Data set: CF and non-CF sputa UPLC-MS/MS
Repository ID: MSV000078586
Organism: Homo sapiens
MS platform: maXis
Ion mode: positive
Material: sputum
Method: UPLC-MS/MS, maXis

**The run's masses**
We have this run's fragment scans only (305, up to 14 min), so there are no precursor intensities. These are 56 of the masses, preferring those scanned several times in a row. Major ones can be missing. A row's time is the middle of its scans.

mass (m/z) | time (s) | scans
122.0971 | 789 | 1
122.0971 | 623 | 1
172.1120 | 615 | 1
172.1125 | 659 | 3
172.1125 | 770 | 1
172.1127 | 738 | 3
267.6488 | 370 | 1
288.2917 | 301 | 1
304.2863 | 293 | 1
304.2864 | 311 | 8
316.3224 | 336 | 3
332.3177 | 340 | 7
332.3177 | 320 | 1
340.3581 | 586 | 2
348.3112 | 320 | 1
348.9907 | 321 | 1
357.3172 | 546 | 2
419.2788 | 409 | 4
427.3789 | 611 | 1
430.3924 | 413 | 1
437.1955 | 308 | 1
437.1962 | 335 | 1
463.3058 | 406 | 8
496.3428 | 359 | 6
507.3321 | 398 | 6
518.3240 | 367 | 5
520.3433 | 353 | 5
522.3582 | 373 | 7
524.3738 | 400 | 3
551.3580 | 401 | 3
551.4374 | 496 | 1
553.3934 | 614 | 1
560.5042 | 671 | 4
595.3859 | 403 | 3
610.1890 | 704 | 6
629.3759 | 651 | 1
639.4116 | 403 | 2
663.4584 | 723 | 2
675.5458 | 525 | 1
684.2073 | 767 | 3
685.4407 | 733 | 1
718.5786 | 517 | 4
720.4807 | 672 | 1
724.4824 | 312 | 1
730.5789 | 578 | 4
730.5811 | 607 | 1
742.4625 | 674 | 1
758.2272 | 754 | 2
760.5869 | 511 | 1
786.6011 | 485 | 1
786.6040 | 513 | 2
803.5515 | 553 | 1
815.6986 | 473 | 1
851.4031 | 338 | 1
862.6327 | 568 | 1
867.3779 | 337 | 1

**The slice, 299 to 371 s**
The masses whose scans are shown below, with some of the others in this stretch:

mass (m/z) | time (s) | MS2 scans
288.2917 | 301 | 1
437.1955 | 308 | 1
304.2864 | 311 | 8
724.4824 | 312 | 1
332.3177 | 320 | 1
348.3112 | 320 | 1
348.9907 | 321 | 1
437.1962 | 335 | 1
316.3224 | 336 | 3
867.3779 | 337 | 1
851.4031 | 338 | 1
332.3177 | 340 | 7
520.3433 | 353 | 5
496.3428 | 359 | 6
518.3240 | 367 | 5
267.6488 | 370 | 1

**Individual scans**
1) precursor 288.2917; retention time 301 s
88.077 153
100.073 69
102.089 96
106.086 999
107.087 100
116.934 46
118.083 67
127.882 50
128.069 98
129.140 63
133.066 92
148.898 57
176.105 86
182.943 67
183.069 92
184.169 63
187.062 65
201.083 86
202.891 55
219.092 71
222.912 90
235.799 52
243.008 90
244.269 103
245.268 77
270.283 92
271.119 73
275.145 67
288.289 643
Best ion formula, uncertain: C17H38NO2+. Confidence 0.69.
Peak assignments: 106.086 = C4H12NO2+ | 288.289 = C17H38NO2+ precursor

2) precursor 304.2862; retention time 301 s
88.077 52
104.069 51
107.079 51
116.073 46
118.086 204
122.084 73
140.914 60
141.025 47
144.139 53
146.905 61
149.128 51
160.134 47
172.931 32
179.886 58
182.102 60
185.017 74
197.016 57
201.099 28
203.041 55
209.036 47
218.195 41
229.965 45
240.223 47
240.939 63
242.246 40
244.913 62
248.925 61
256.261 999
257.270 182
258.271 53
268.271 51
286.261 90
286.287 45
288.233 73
The ion is C17H38NO3+. This scan alone may not settle the call.

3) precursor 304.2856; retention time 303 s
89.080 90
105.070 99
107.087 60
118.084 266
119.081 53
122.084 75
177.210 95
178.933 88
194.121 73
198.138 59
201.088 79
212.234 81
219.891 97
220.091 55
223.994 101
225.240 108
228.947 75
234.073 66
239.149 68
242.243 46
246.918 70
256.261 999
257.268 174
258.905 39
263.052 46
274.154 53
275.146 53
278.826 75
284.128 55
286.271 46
The ion is C17H38NO3+. This scan alone may not settle the call.

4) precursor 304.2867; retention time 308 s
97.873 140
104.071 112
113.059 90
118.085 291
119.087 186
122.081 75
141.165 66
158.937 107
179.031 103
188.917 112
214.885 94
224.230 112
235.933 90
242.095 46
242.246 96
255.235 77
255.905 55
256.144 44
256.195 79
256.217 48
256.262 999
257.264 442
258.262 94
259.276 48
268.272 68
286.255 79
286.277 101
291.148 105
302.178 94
The ion is C17H38NO3+. This scan alone may not settle the call. Much of the strong signal is not assigned to this ion.

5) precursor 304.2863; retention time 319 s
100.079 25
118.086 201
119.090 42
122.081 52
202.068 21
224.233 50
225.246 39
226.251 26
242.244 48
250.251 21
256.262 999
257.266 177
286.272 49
The ion is C17H38NO3+.

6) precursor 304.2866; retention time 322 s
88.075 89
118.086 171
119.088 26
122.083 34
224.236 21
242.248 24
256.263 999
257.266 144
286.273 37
Tentatively N,N-bis(2-hydroxyethyl)tridecan-1-amine oxide, CCCCCCCCCCCCC[N+]([O-])(CCO)CCO or a related isomer (C17H37NO3, [M+H]+). Confidence 0.66. Likely class: Organonitrogen compounds.
Peak assignments: 88.075 = C4H10NO+ | 118.086 = C5H12NO2+ | 256.263 = C16H34NO+

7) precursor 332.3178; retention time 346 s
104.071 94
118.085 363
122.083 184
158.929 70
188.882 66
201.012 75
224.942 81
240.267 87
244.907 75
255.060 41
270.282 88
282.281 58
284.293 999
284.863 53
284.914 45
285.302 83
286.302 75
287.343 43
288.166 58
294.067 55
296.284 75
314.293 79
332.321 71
Best ion formula, uncertain: C19H42NO3+.

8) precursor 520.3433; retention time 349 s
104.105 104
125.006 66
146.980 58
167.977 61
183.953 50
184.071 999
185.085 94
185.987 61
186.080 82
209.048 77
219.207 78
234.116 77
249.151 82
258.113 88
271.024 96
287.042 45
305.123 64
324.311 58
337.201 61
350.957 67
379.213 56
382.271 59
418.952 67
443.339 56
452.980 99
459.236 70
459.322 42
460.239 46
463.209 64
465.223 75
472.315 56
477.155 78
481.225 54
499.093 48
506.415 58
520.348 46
Best ion formula, uncertain: C26H51NO7P+.

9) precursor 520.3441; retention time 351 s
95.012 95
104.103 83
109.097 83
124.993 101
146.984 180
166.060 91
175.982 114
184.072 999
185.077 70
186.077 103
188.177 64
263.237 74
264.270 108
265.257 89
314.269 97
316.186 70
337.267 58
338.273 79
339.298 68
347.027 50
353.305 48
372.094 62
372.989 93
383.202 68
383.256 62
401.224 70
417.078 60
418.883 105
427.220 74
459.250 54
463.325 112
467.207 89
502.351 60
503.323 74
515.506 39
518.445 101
Best ion formula, uncertain: C26H51NO7P+.

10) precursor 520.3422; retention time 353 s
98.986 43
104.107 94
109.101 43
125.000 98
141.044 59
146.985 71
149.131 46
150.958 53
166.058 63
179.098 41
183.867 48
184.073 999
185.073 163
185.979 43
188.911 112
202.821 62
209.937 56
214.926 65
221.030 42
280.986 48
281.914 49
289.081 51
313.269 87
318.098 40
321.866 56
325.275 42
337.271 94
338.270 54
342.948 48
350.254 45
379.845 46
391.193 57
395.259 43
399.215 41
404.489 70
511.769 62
Tentatively the lipid LPC 18:2 (C26H50NO7P, [M+H]+). Confidence 0.58.
Peak assignments: 104.107 = C5H14NO+ | 109.101 = C8H13+ | 125.000 = C2H6O4P+ | 146.985 = C4H4O4P+ | 184.073 = C5H15NO4P+ | 185.979 = C2H5NO7P+ | 338.270 = C20H36NO3+

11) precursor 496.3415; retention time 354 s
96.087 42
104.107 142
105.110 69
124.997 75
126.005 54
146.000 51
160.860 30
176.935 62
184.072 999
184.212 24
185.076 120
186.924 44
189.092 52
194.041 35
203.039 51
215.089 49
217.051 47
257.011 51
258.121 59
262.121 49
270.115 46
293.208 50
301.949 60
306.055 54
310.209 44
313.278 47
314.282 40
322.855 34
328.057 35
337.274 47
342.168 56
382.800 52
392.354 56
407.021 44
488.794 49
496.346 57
The ion is C24H51NO7P+. Confidence 0.93. Likely class: Glycerophospholipids.
Peak assignments: 104.107 = C5H14NO+ | 146.000 = C4H5NO3P+ | 189.092 = C12H13O2+ | 262.121 = C11H21NO4P+ | 337.274 = C21H37O3+ | 342.168 = C13H29NO7P+

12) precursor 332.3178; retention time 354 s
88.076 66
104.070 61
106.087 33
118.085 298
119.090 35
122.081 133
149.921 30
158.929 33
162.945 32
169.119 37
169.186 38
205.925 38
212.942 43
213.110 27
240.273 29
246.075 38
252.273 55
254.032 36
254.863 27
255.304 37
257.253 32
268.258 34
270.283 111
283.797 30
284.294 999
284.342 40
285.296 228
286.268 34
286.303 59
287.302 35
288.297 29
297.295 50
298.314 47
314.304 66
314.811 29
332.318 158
Best ion formula, uncertain: C19H42NO3+.

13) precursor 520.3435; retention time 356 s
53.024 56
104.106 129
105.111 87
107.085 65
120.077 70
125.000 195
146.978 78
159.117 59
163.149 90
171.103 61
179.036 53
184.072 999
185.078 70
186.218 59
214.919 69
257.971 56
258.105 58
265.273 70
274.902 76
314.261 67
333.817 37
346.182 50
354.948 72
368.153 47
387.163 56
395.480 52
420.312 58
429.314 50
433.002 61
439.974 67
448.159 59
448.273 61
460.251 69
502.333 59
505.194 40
Best ion formula, uncertain: C26H51NO7P+. Confidence 0.84. Likely class: Glycerophospholipids.
Peak assignments: 107.085 = C8H11+ | 125.000 = C2H6O4P+ | 159.117 = C12H15+ | 163.149 = C12H19+ | 429.314 = C24H46O4P+

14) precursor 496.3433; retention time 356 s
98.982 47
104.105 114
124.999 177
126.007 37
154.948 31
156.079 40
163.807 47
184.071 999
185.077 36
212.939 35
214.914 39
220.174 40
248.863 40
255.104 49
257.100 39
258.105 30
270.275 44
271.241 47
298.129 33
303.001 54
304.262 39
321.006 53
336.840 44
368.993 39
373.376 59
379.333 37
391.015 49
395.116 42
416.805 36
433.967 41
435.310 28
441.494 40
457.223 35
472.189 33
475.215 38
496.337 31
The ion is C24H51NO7P+.

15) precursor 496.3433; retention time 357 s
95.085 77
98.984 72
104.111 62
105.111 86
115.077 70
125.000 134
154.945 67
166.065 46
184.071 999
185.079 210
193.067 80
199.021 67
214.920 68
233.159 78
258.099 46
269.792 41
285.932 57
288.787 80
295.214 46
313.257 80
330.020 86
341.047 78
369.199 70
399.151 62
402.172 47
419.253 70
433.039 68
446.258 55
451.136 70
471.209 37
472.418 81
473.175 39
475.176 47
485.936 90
Best ion formula, uncertain: C24H51NO7P+.

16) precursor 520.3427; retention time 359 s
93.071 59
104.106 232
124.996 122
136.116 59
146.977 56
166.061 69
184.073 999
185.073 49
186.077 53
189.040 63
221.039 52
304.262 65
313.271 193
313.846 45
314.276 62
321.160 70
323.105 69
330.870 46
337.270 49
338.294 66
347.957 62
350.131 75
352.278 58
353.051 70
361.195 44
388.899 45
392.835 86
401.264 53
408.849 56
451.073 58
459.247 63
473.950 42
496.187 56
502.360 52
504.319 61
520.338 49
Tentatively the lipid LPC 18:2 (C26H50NO7P, [M+H]+). Confidence 0.57.
Peak assignments: 184.073 = C5H15NO4P+ | 520.338 = C26H51NO7P+ precursor

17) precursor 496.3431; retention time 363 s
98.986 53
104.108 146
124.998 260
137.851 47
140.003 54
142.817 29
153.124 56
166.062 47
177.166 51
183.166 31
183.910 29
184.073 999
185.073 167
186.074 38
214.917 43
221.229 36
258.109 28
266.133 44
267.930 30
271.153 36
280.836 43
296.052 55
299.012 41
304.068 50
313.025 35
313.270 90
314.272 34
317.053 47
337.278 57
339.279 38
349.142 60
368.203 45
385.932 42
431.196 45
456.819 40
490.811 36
The ion is C24H51NO7P+. Confidence 0.99. Likely class: Glycerophospholipids.
Peak assignments: 184.073 = C5H15NO4P+

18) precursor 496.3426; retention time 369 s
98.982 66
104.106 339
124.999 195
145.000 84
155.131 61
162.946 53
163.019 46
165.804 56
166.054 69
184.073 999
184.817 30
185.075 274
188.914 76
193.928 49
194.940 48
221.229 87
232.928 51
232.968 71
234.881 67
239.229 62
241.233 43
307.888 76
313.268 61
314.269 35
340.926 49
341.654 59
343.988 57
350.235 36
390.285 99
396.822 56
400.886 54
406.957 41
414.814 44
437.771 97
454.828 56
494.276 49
The ion is C24H51NO7P+. Confidence 0.99. Likely class: Glycerophospholipids.
Peak assignments: 104.106 = C5H14NO+ | 124.999 = C2H6O4P+ | 184.073 = C5H15NO4P+

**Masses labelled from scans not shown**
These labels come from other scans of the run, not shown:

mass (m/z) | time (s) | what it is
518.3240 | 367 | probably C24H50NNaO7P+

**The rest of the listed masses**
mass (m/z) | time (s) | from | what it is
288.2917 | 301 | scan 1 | tentatively C17H38NO2+
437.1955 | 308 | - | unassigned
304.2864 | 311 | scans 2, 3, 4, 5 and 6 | tentatively N,N-bis(2-hydroxyethyl)tridecan-1-amine oxide or an isomer, C17H37NO3 [M+H]+, usually a lab contaminant
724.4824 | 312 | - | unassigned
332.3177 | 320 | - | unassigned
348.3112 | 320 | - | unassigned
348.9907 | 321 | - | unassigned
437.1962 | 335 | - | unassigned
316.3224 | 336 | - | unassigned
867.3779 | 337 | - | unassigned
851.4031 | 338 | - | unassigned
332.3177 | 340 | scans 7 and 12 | tentatively C19H42NO3+
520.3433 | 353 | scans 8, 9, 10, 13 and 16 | tentatively LPC 18:2, C26H50NO7P [M+H]+
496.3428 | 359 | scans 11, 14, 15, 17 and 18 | C24H51NO7P+
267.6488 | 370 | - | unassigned